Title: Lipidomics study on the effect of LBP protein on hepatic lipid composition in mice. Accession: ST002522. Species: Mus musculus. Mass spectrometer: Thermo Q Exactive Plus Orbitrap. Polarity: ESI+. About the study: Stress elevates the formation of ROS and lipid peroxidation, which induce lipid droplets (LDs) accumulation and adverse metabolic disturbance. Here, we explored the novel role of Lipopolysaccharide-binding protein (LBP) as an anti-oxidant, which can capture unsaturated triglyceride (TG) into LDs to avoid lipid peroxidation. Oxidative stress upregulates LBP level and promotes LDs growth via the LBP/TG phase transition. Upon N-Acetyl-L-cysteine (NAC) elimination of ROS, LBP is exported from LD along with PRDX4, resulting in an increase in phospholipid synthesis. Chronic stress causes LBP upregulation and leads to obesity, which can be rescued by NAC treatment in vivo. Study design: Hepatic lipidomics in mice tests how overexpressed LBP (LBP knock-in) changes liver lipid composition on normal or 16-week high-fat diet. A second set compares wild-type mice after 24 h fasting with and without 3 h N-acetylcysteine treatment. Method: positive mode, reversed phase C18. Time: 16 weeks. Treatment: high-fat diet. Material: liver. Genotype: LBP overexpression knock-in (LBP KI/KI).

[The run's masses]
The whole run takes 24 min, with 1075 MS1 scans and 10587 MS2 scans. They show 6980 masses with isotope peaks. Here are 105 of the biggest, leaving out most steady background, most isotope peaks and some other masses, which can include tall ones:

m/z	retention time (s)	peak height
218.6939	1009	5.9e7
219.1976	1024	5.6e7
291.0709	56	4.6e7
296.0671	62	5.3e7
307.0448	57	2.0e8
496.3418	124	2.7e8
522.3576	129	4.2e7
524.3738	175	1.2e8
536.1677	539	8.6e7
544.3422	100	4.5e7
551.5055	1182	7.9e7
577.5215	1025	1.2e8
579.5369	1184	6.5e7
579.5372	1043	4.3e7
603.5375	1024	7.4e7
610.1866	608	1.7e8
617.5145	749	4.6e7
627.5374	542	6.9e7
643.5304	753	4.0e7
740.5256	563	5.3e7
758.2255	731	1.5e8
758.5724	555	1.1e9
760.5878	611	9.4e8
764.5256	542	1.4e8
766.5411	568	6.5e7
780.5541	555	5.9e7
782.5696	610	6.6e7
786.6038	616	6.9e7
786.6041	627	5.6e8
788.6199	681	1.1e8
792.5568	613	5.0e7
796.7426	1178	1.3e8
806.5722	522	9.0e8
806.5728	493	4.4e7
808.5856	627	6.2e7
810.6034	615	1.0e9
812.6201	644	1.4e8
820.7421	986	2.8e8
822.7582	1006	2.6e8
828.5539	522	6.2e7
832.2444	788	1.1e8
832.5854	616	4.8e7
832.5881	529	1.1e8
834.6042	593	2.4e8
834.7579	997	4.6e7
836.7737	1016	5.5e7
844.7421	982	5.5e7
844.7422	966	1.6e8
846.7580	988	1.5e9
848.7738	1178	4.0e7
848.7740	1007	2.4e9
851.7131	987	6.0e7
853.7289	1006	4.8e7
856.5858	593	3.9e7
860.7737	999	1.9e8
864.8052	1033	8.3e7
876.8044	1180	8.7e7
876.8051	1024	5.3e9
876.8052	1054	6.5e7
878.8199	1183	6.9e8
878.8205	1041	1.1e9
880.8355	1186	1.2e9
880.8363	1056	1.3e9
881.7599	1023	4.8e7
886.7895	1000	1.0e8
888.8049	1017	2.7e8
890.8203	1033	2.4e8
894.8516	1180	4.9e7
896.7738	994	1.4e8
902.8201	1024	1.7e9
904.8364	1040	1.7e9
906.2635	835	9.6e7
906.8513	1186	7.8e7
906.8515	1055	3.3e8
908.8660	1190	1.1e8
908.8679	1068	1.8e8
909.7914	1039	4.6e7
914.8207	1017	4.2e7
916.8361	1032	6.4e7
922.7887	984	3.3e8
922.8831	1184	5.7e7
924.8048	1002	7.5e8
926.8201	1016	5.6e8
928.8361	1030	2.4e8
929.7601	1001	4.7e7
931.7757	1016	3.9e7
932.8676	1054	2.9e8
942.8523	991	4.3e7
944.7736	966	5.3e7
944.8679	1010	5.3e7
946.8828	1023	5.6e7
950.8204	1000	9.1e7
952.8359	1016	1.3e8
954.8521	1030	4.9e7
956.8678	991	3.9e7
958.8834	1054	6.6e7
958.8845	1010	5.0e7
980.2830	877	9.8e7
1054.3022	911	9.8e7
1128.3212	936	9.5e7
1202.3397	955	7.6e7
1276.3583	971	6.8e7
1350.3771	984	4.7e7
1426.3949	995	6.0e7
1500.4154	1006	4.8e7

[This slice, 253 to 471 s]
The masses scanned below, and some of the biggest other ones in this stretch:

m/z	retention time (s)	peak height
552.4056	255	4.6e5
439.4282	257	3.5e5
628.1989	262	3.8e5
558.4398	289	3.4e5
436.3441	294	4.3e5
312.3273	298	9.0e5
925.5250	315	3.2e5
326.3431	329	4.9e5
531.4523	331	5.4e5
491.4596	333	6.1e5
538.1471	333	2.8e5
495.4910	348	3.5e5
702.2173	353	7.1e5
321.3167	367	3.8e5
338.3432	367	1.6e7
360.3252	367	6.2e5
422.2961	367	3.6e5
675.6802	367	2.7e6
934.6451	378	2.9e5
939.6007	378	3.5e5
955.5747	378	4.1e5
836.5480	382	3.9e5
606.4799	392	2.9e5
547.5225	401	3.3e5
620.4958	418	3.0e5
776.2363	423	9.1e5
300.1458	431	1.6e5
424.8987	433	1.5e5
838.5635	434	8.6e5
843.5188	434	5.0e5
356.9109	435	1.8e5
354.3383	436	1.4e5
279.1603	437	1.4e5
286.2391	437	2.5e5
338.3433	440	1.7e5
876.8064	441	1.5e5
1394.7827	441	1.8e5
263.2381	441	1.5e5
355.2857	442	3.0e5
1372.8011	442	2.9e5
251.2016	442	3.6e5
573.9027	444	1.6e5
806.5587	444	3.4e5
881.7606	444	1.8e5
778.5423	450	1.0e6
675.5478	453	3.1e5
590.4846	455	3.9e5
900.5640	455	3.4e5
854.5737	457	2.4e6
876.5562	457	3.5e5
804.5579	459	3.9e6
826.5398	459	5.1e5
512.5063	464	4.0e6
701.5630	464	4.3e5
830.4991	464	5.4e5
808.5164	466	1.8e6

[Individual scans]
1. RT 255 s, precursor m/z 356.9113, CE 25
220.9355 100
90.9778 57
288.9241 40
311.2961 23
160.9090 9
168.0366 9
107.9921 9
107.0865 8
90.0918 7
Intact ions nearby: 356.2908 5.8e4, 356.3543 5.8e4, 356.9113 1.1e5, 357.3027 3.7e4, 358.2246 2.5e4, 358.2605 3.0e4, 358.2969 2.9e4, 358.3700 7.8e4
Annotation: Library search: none. Formula: undetermined. By mass alone: 107.0865 C8H11+, 90.0918 C4H12NO+.

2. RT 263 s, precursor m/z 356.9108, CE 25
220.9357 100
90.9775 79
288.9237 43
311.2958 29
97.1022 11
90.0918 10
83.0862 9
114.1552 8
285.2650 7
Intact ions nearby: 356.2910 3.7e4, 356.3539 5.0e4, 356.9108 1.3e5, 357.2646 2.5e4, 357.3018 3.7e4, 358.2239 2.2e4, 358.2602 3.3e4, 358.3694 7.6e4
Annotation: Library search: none. Formula: undetermined. By mass alone: 97.1022 C7H13+, 90.0918 C4H12NO+, 83.0862 C6H11+.

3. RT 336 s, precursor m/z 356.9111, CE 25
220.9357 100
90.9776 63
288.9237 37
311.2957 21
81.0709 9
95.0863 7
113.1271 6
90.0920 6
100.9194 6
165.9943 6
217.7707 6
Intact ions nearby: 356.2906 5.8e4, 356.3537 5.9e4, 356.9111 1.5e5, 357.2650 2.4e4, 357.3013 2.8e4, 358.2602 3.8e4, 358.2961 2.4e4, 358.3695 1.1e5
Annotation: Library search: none. Formula: undetermined. By mass alone: 95.0863 C7H11+, 90.0920 C4H12NO+, 81.0709 C6H9+.

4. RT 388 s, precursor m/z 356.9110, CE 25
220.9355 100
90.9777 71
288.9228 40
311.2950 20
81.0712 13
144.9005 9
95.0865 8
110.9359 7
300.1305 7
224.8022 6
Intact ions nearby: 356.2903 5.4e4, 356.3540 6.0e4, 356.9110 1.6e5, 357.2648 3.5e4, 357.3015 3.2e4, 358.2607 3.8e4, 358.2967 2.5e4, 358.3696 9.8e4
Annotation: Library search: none. Formula: undetermined. By mass alone: 95.0865 C7H11+, 81.0712 C6H9+.

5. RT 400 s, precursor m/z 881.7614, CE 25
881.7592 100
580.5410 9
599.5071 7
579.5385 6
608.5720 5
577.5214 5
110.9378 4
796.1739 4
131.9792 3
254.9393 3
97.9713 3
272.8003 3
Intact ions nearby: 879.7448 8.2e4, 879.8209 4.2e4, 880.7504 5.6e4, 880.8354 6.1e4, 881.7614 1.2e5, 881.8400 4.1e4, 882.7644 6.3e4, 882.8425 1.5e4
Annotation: Tentative composition C55H102NaO6+.

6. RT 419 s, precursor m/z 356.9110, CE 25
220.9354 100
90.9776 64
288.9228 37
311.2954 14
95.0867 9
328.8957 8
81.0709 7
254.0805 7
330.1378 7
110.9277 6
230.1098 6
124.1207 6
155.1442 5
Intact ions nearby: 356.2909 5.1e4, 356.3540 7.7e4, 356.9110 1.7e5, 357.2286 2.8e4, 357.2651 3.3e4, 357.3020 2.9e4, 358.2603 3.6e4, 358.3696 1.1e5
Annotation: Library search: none. Formula: undetermined. By mass alone: 155.1442 C10H19O+, 95.0867 C7H11+, 81.0709 C6H9+.

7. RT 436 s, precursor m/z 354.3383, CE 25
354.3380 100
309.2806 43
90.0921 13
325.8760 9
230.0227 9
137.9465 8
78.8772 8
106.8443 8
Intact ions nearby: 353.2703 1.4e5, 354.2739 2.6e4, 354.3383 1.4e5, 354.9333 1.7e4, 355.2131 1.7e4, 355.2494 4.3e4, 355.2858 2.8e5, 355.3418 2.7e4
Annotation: C22H44NO2+; most likely C22H43NO2 as [M+H]+. No structure assigned. Confidence 0.93. Class: Fatty Acyls.
Annotated peaks: 90.0921 C4H12NO+; 309.2806 C20H37O2+ loss of C2H7N; 354.3380 precursor
Structure candidates for C22H43NO2 [M+H]+, most likely first: 0.11 2-(dimethylamino)ethyl (Z)-octadec-9-enoate, CCCCCCCCC=CCCCCCCCC(=O)OCCN(C)C; 0.04 1-(dimethylamino)ethyl (Z)-octadec-9-enoate, CCCCCCCCC=CCCCCCCCC(=O)OC(C)N(C)C; 0.85 none of these

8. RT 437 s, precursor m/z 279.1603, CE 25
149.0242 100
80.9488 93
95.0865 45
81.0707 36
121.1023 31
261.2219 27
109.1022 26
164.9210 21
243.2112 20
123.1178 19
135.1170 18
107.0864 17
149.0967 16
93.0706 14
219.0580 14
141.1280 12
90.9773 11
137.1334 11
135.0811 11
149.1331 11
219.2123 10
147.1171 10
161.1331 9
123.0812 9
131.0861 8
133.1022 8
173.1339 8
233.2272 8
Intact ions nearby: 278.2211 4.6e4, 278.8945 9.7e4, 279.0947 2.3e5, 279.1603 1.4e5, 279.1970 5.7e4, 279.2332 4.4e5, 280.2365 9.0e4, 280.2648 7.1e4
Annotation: Composition C16H23O4+; not identified further. Confidence 0.99.
Annotated peaks: 81.0707 C6H9+ loss of C10H14O4; 93.0706 C7H9+ loss of C9H14O4; 95.0865 C7H11+ loss of C9H12O4; 107.0864 C8H11+ loss of C8H12O4; 109.1022 C8H13+ loss of C8H10O4; 121.1023 C9H13+ loss of C7H10O4; 123.0812 C8H11O+ loss of C8H12O3; 123.1178 C9H15+ loss of C7H8O4; 131.0861 C10H11+ loss of C6H12O4; 133.1022 C10H13+ loss of C6H10O4; 135.0811 C9H11O+ loss of C7H12O3; 135.1170 C10H15+ loss of C6H8O4; 137.1334 C10H17+ loss of C6H6O4; 141.1280 C9H17O+ loss of C7H6O3; 147.1171 C11H15+ loss of C5H8O4; 149.0242 C8H5O3+ loss of C8H18O; 149.0967 C10H13O+ loss of C6H10O3; 149.1331 C11H17+ loss of C5H6O4; 161.1331 C12H17+ loss of C4H6O4; 173.1339 C13H17+ loss of C3H6O4

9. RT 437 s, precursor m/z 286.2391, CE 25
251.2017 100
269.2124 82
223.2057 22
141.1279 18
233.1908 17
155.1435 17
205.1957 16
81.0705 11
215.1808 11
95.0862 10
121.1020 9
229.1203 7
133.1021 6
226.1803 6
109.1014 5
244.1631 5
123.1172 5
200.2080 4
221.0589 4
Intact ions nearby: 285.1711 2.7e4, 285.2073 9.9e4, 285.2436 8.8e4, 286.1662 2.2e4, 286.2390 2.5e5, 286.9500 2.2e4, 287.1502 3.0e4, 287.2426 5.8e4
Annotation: C16H32NO3+; most likely C16H28O3 as [M+NH4]+. No structure assigned. Confidence 0.86.
Annotated peaks: 81.0705 C6H9+; 95.0862 C7H11+ loss of C9H21NO3; 109.1014 C8H13+ loss of C8H19NO3; 121.1020 C9H13+; 123.1172 C9H15+ loss of C7H17NO3; 133.1021 C10H13+; 141.1279 C9H17O+ loss of C7H15NO2; 155.1435 C10H19O+ loss of C6H13NO2; 215.1808 C16H23+; 251.2017 C16H27O2+ loss of H2O + NH3; 269.2124 C16H29O3+ loss of NH3

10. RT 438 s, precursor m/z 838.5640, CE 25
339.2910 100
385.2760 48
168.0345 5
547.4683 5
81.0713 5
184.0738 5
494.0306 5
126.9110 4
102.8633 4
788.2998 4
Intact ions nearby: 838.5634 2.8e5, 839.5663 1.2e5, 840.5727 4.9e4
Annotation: Composition C46H81NO10P+; not identified further. Confidence 0.99.
Annotated peaks: 81.0713 C6H9+; 184.0738 C5H15NO4P+; 339.2910 C21H39O3+

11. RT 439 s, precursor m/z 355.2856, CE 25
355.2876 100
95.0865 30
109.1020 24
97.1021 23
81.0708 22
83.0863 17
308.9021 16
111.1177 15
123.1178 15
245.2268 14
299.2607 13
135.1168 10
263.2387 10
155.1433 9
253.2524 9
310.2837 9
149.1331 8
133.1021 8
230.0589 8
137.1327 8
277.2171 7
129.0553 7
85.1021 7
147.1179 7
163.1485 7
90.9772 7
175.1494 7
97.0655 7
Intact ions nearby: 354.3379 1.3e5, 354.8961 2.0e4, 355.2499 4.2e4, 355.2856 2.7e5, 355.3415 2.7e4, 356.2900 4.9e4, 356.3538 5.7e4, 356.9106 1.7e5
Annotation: Composition C21H39O4+; not identified further. Confidence 0.99.
Annotated peaks: 81.0708 C6H9+; 83.0863 C6H11+; 85.1021 C6H13+; 95.0865 C7H11+; 97.0655 C6H9O+; 97.1021 C7H13+; 109.1020 C8H13+; 111.1177 C8H15+; 123.1178 C9H15+; 129.0553 C6H9O3+; 133.1021 C10H13+; 137.1327 C10H17+; 147.1179 C11H15+; 149.1331 C11H17+; 163.1485 C12H19+ loss of C9H20O4; 175.1494 C13H19+; 263.2387 C18H31O+ loss of C3H8O3; 299.2607 C18H35O3+ loss of C3H4O; 355.2876 precursor

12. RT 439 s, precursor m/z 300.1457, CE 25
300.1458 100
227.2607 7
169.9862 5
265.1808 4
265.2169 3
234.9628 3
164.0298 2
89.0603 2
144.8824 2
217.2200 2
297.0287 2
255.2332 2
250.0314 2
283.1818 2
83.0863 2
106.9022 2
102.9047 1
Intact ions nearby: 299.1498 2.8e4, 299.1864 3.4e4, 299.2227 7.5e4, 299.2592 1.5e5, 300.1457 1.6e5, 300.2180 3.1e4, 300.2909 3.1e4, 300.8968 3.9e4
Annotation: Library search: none. Formula: undetermined. By mass alone: 89.0603 C4H9O2+, 83.0863 C6H11+. The spectrum may be mixed.

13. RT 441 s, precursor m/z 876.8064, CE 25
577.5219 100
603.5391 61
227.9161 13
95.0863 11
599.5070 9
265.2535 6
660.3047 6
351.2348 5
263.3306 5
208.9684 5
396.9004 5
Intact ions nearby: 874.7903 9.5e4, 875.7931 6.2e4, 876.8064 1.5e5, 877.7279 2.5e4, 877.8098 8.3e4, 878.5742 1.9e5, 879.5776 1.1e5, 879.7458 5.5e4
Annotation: Lipid: TG 52:2 (C55H102O6, [M+NH4]+). Sum composition; the individual chains are not resolved.
Annotated peaks: 95.0863 C7H11+; 351.2348 C24H31O2+; 577.5219 C37H69O4+; 603.5391 C39H71O4+

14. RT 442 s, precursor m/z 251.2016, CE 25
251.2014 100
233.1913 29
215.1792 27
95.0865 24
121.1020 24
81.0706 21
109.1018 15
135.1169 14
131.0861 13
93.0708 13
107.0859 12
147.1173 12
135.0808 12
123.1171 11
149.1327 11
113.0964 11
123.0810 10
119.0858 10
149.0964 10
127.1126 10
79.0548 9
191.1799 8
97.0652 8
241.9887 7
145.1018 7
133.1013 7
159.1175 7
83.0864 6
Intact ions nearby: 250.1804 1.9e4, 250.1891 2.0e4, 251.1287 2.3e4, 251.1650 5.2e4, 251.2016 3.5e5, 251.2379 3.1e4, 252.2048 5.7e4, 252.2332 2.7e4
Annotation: Composition C16H27O2+; not identified further. Confidence 1.00.
Annotated peaks: 79.0548 C6H7+ loss of C10H20O2; 81.0706 C6H9+ loss of C10H18O2; 83.0864 C6H11+ loss of C10H16O2; 93.0708 C7H9+ loss of C9H18O2; 95.0865 C7H11+ loss of C9H16O2; 97.0652 C6H9O+ loss of C10H18O; 107.0859 C8H11+ loss of C8H16O2; 109.1018 C8H13+ loss of C8H14O2; 113.0964 C7H13O+ loss of C9H14O; 119.0858 C9H11+ loss of C7H16O2; 121.1020 C9H13+ loss of C7H14O2; 123.0810 C8H11O+ loss of C8H16O; 123.1171 C9H15+ loss of C7H12O2; 127.1126 C8H15O+ loss of C8H12O; 131.0861 C10H11+; 133.1013 C10H13+ loss of C6H14O2; 135.0808 C9H11O+ loss of C7H16O; 147.1173 C11H15+ loss of C5H12O2; 149.0964 C10H13O+ loss of C6H14O; 149.1327 C11H17+ loss of C5H10O2; 233.1913 C16H25O+ loss of H2O; 251.2014 precursor

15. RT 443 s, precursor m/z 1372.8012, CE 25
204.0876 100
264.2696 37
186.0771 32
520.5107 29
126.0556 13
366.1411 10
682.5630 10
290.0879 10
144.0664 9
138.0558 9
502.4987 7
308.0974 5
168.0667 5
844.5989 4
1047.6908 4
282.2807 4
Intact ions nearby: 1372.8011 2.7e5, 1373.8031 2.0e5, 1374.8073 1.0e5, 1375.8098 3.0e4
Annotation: [M+H]+ of C65H117N3O27; a weak lead is CCCCCCCCCCCCCC=CC(O)C(COC1OC(CO)C(OC2OC(CO)C(OC3OC(CO)C(O)C(O)C3NC(C)=O)C(OC3(C(=O)O)CC(O)C(NC(=O)CO)C(C(O)C(O)CO)O3)C2O)C(O)C1O)NC(=O)CCCCCCCCCCCCCCC or something close to it. Confidence 0.52. Class: Sphingolipids.
Annotated peaks: 126.0556 C6H8NO2+; 138.0558 C7H8NO2+; 144.0664 C6H10NO3+; 168.0667 C8H10NO3+; 186.0771 C8H12NO4+; 204.0876 C8H14NO5+; 282.2807 C18H36NO+; 366.1411 C14H24NO10+; 502.4987 C29H64N3O3+
Structure candidates for C65H117N3O27 [M+H]+, most likely first: 0.38 CCCCCCCCCCCCCC=CC(O)C(COC1OC(CO)C(OC2OC(CO)C(OC3OC(CO)C(O)C(O)C3NC(C)=O)C(OC3(C(=O)O)CC(O)C(NC(=O)CO)C(C(O)C(O)CO)O3)C2O)C(O)C1O)NC(=O)CCCCCCCCCCCCCCC; 0.62 none of these

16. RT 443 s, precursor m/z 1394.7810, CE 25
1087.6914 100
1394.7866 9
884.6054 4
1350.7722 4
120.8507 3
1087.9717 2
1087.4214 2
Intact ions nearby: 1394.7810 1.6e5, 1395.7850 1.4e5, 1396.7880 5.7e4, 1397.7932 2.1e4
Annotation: Elutes with scan 15, and together they fit one molecule, C65H117N3O27, as [M+H]+ there and [M+Na]+ here. [M+Na]+ of C65H117N3O27; a weak lead is CCCCCCCCCCCCCC=CC(O)C(COC1OC(CO)C(OC2OC(CO)C(OC3OC(CO)C(O)C(O)C3NC(C)=O)C(OC3(C(=O)O)CC(O)C(NC(=O)CO)C(C(O)C(O)CO)O3)C2O)C(O)C1O)NC(=O)CCCCCCCCCCCCCCC or something close to it. Confidence 0.51.
Annotated peaks: 884.6054 C48H83N3NaO10+; 1394.7866 precursor
Structure candidates for C65H117N3O27 [M+Na]+, most likely first: 0.30 CCCCCCCCCCCCCC=CC(O)C(COC1OC(CO)C(OC2OC(CO)C(OC3OC(CO)C(O)C(O)C3NC(C)=O)C(OC3(C(=O)O)CC(O)C(NC(=O)CO)C(C(O)C(O)CO)O3)C2O)C(O)C1O)NC(=O)CCCCCCCCCCCCCCC; 0.70 none of these

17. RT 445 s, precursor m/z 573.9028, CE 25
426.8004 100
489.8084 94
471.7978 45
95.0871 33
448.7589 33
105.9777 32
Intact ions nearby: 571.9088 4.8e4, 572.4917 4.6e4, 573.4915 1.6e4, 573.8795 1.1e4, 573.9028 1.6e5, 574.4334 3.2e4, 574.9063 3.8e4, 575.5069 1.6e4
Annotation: Likely inorganic or metal-containing ion. Confidence 0.65.

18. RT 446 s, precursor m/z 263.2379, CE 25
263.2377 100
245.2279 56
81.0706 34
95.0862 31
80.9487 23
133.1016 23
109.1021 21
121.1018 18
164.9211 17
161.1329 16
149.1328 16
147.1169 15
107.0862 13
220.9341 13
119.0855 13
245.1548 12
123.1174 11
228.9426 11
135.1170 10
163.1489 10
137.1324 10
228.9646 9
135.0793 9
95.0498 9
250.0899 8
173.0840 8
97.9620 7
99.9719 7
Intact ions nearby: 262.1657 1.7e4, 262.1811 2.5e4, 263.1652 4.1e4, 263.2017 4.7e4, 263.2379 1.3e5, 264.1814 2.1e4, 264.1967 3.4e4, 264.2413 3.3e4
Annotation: Composition C18H31O+; not identified further. Confidence 1.00.
Annotated peaks: 81.0706 C6H9+ loss of C12H22O; 95.0498 C6H7O+ loss of C12H24; 95.0862 C7H11+ loss of C11H20O; 107.0862 C8H11+ loss of C10H20O; 109.1021 C8H13+ loss of C10H18O; 121.1018 C9H13+ loss of C9H18O; 123.1174 C9H15+ loss of C9H16O; 133.1016 C10H13+ loss of C8H18O; 135.1170 C10H15+ loss of C8H16O; 149.1328 C11H17+ loss of C7H14O; 161.1329 C12H17+ loss of C6H14O; 163.1489 C12H19+ loss of C6H12O; 245.2279 C18H29+ loss of H2O; 263.2377 precursor

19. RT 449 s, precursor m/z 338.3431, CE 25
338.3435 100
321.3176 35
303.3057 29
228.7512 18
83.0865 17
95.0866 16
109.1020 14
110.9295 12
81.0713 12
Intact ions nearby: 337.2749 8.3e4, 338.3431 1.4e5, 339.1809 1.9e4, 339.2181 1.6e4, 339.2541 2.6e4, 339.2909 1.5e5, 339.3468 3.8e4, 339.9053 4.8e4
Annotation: Composition C22H44NO+; not identified further. Confidence 1.00.
Annotated peaks: 81.0713 C6H9+; 83.0865 C6H11+; 95.0866 C7H11+; 109.1020 C8H13+; 321.3176 C22H41O+ loss of NH3; 338.3435 precursor

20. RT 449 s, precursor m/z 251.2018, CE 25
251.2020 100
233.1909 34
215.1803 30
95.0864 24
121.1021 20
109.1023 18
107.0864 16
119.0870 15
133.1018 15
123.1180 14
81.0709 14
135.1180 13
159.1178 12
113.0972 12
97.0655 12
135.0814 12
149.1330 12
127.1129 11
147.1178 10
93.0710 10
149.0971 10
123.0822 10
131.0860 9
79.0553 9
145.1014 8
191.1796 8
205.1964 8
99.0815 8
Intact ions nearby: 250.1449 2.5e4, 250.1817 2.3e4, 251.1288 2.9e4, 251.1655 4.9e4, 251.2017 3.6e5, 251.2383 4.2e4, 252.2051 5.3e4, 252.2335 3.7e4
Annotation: Composition C16H27O2+; not identified further. Confidence 1.00.
Annotated peaks: 79.0553 C6H7+ loss of C10H20O2; 81.0709 C6H9+ loss of C10H18O2; 93.0710 C7H9+ loss of C9H18O2; 95.0864 C7H11+ loss of C9H16O2; 97.0655 C6H9O+ loss of C10H18O; 99.0815 C6H11O+ loss of C10H16O; 107.0864 C8H11+ loss of C8H16O2; 109.1023 C8H13+ loss of C8H14O2; 113.0972 C7H13O+ loss of C9H14O; 119.0870 C9H11+ loss of C7H16O2; 121.1021 C9H13+ loss of C7H14O2; 123.0822 C8H11O+ loss of C8H16O; 123.1180 C9H15+ loss of C7H12O2; 127.1129 C8H15O+ loss of C8H12O; 131.0860 C10H11+; 133.1018 C10H13+ loss of C6H14O2; 135.0814 C9H11O+ loss of C7H16O; 135.1180 C10H15+ loss of C6H12O2; 147.1178 C11H15+ loss of C5H12O2; 149.0971 C10H13O+ loss of C6H14O; 149.1330 C11H17+ loss of C5H10O2; 205.1964 C15H25+ loss of CH2O2; 215.1803 C16H23+ loss of 2 H2O; 233.1909 C16H25O+ loss of H2O; 251.2020 precursor

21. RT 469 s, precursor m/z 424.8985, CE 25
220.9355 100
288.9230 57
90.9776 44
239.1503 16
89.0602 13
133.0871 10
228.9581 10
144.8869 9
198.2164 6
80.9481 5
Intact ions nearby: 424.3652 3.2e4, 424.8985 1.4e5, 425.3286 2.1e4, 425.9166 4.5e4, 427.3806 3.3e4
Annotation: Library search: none. Formula: undetermined. By mass alone: 133.0871 C6H13O3+, 89.0602 C4H9O2+.

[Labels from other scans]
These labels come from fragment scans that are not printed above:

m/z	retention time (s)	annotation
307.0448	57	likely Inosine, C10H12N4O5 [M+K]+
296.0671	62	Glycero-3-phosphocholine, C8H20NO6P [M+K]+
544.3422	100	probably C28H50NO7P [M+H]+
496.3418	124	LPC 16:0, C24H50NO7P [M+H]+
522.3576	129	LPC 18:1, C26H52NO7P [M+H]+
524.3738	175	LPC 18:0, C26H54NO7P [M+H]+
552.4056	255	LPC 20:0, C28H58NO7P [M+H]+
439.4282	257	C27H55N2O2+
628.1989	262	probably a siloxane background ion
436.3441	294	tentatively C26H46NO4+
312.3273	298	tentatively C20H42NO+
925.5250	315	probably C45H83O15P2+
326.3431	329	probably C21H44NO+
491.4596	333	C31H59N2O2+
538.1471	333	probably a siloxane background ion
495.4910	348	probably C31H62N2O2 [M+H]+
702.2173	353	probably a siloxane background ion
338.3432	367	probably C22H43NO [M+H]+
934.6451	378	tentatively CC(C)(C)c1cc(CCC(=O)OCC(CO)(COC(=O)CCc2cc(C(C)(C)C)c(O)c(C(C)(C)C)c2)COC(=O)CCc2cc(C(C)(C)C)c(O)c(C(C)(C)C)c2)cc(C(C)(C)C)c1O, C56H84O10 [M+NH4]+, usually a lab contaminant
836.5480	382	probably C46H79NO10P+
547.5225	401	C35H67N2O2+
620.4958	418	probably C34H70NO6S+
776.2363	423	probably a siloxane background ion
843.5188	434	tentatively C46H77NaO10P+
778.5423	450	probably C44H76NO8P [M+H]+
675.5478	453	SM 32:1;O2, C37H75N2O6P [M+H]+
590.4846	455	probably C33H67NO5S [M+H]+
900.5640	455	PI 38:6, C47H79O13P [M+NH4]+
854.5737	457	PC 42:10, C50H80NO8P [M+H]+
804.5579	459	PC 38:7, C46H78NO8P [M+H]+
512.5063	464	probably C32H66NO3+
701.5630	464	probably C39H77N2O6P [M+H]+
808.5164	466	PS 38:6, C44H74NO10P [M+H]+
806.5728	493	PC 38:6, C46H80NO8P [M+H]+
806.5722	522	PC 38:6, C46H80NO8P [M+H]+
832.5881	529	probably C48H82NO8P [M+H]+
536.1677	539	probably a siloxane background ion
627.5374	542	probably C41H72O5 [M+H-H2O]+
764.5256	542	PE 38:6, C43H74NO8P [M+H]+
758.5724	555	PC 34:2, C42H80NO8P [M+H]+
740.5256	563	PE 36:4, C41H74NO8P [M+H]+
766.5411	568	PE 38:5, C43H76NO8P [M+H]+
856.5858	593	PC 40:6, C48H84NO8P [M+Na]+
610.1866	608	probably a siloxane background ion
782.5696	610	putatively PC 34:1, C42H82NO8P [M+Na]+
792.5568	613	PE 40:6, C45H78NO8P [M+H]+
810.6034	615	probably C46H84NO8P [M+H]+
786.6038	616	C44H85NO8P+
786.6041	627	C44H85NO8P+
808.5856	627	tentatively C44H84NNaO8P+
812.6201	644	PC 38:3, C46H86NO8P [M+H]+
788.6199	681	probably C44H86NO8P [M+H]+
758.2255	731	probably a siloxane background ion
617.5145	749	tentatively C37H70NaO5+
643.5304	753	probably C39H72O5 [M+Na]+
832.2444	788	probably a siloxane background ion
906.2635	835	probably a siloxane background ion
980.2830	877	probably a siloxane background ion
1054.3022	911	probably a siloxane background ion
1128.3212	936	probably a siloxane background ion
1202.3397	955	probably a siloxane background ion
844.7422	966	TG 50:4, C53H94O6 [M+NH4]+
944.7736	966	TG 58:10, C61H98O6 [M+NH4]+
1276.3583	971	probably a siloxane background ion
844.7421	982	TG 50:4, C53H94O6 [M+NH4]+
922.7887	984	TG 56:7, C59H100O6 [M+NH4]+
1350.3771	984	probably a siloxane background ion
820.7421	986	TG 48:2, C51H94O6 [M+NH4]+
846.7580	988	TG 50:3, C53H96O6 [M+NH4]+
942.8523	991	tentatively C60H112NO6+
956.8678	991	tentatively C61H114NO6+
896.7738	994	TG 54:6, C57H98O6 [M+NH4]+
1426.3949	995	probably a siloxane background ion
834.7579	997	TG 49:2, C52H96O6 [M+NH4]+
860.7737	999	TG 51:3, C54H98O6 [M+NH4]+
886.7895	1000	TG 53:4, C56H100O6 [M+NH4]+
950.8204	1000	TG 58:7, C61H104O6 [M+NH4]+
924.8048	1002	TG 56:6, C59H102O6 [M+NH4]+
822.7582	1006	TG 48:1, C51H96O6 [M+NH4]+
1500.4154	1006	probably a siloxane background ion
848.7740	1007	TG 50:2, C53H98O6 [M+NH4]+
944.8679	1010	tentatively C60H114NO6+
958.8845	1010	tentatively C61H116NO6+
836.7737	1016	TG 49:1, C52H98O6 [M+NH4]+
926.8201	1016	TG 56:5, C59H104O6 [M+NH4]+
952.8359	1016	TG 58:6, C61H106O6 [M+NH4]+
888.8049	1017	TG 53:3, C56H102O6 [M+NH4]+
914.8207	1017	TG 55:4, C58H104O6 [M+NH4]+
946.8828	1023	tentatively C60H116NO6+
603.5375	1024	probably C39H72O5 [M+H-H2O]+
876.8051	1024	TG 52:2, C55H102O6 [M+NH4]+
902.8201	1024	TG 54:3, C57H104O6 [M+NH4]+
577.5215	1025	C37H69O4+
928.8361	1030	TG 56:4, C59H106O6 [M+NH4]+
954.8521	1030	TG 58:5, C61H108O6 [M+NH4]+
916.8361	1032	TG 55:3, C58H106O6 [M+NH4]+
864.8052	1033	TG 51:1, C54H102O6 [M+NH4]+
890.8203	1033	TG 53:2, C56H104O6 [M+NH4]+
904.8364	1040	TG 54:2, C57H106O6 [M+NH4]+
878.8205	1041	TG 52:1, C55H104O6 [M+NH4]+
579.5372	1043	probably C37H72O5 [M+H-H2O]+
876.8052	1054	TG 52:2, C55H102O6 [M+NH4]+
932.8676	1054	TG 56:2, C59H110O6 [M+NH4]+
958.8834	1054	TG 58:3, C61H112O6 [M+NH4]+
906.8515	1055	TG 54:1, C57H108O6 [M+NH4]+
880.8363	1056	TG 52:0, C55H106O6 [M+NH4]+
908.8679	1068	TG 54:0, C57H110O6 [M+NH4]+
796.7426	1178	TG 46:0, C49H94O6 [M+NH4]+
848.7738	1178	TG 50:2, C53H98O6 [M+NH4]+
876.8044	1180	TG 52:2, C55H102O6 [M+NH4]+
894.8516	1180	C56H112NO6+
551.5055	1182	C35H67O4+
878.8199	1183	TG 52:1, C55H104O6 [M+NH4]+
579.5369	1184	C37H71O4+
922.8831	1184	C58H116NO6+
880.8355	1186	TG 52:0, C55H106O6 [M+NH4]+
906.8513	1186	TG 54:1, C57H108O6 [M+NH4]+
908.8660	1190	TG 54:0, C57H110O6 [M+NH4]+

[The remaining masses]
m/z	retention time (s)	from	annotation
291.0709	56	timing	probably [M+Na]+ of the molecule that gives 307.0448 (likely Inosine)
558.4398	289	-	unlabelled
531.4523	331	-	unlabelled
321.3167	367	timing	probably [M+H-NH3]+ of the molecule that gives 338.3432 (C22H43NO)
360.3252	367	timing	probably [M+Na]+ of the molecule that gives 338.3432 (C22H43NO)
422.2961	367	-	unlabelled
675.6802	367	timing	probably [2M+H]+ of the molecule that gives 338.3432 (C22H43NO)
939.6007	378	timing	probably [M+Na]+ of the molecule that gives 934.6451 (C56H84O10), usually a lab contaminant
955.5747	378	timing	probably [M+K]+ of the molecule that gives 934.6451 (C56H84O10), usually a lab contaminant
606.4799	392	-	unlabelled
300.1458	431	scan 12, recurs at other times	unlabelled (perhaps background, or a peak's tail)
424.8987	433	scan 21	unlabelled
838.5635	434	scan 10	C46H81NO10P+
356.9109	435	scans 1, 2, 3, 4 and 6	unlabelled
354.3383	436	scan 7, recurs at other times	probably C22H43NO2 [M+H]+ (perhaps background, or a peak's tail)
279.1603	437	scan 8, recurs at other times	C16H23O4+ (perhaps background, or a peak's tail)
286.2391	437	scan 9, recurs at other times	probably C16H28O3 [M+NH4]+ (perhaps background, or a peak's tail)
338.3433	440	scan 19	C22H44NO+
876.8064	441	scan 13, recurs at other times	TG 52:2, C55H102O6 [M+NH4]+ (perhaps background, or a peak's tail)
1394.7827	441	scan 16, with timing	probably [M+Na]+ of the molecule that gives 1372.8011 (C65H117N3O27)
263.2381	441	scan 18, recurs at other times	C18H31O+ (perhaps background, or a peak's tail)
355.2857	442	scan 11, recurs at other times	C21H39O4+ (perhaps background, or a peak's tail)
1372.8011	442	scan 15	tentatively CCCCCCCCCCCCCC=CC(O)C(COC1OC(CO)C(OC2OC(CO)C(OC3OC(CO)C(O)C(O)C3NC(C)=O)C(OC3(C(=O)O)CC(O)C(NC(=O)CO)C(C(O)C(O)CO)O3)C2O)C(O)C1O)NC(=O)CCCCCCCCCCCCCCC or an isomer, C65H117N3O27 [M+H]+
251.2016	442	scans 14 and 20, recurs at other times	C16H27O2+ (perhaps background, or a peak's tail)
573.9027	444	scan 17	probably an inorganic or metal-containing ion
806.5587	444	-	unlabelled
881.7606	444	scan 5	tentatively C55H102NaO6+
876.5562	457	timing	probably [M+Na]+ of the molecule that gives 854.5737 (PC 42:10)
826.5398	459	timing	probably [M+Na]+ of the molecule that gives 804.5579 (PC 38:7)
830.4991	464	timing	probably [M+Na]+ of the molecule that gives 808.5164 (PS 38:6)
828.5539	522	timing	probably [M+Na]+ of the molecule that gives 806.5722 (PC 38:6)
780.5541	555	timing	probably [M+Na]+ of the molecule that gives 758.5724 (PC 34:2)
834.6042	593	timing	probably [M+H]+ of the molecule that gives 856.5858 (PC 40:6)
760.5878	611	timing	probably [M+H]+ of the molecule that gives 782.5696 (putatively PC 34:1)
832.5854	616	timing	probably [M+Na]+ of the molecule that gives 810.6034 (C46H84NO8P)
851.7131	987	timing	probably [M+Na]+ of the molecule that gives 846.7580 (TG 50:3)
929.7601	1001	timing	probably [M+Na]+ of the molecule that gives 924.8048 (TG 56:6)
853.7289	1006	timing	probably [M+Na]+ of the molecule that gives 848.7740 (TG 50:2)
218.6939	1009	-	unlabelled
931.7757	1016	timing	probably [M+Na]+ of the molecule that gives 926.8201 (TG 56:5)
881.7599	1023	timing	probably [M+Na]+ of the molecule that gives 876.8051 (TG 52:2)
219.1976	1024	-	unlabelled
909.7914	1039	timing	probably [M+Na]+ of the molecule that gives 904.8364 (TG 54:2)

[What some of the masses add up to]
- At 57 s, 2 masses probably come from one molecule, likely Inosine (C10H12N4O5): 307.0448 [M+K]+ and 291.0709 [M+Na]+.
- At 367 s, 4 masses probably come from one molecule, C22H43NO: 338.3432 [M+H]+, 360.3252 [M+Na]+, 675.6802 [2M+H]+ and 321.3167 [M+H-NH3]+.
- At 378 s, 3 masses probably come from one molecule, tentatively CC(C)(C)c1cc(CCC(=O)OCC(CO)(COC(=O)CCc2cc(C(C)(C)C)c(O)c(C(C)(C)C)c2)COC(=O)CCc2cc(C(C)(C)C)c(O)c(C(C)(C)C)c2)cc(C(C)(C)C)c1O (C56H84O10), usually a lab contaminant: 934.6451 [M+NH4]+, 939.6007 [M+Na]+ and 955.5747 [M+K]+.
- At 442 s, 2 masses probably come from one molecule, tentatively CCCCCCCCCCCCCC=CC(O)C(COC1OC(CO)C(OC2OC(CO)C(OC3OC(CO)C(O)C(O)C3NC(C)=O)C(OC3(C(=O)O)CC(O)C(NC(=O)CO)C(C(O)C(O)CO)O3)C2O)C(O)C1O)NC(=O)CCCCCCCCCCCCCCC or an isomer (C65H117N3O27): 1372.8011 [M+H]+ and 1394.7827 [M+Na]+.
- At 457 s, 2 masses probably come from one molecule, PC 42:10 (C50H80NO8P): 854.5737 [M+H]+ and 876.5562 [M+Na]+.
- At 459 s, 2 masses probably come from one molecule, PC 38:7 (C46H78NO8P): 804.5579 [M+H]+ and 826.5398 [M+Na]+.
- At 466 s, 2 masses probably come from one molecule, PS 38:6 (C44H74NO10P): 808.5164 [M+H]+ and 830.4991 [M+Na]+.
- At 522 s, 2 masses probably come from one molecule, PC 38:6 (C46H80NO8P): 806.5722 [M+H]+ and 828.5539 [M+Na]+.
- At 555 s, 2 masses probably come from one molecule, PC 34:2 (C42H80NO8P): 758.5724 [M+H]+ and 780.5541 [M+Na]+.
- At 593 s, 2 masses probably come from one molecule, PC 40:6 (C48H84NO8P): 856.5858 [M+Na]+ and 834.6042 [M+H]+.
- At 610 s, 2 masses probably come from one molecule, putatively PC 34:1 (C42H82NO8P): 782.5696 [M+Na]+ and 760.5878 [M+H]+.
- At 615 s, 2 masses probably come from one molecule, C46H84NO8P: 810.6034 [M+H]+ and 832.5854 [M+Na]+.
- At 988 s, 2 masses probably come from one molecule, TG 50:3 (C53H96O6): 846.7580 [M+NH4]+ and 851.7131 [M+Na]+.
- At 1002 s, 2 masses probably come from one molecule, TG 56:6 (C59H102O6): 924.8048 [M+NH4]+ and 929.7601 [M+Na]+.
- At 1007 s, 2 masses probably come from one molecule, TG 50:2 (C53H98O6): 848.7740 [M+NH4]+ and 853.7289 [M+Na]+.
- At 1016 s, 2 masses probably come from one molecule, TG 56:5 (C59H104O6): 926.8201 [M+NH4]+ and 931.7757 [M+Na]+.
- At 1024 s, 2 masses probably come from one molecule, TG 52:2 (C55H102O6): 876.8051 [M+NH4]+ and 881.7599 [M+Na]+.
- At 1040 s, 2 masses probably come from one molecule, TG 54:2 (C57H106O6): 904.8364 [M+NH4]+ and 909.7914 [M+Na]+.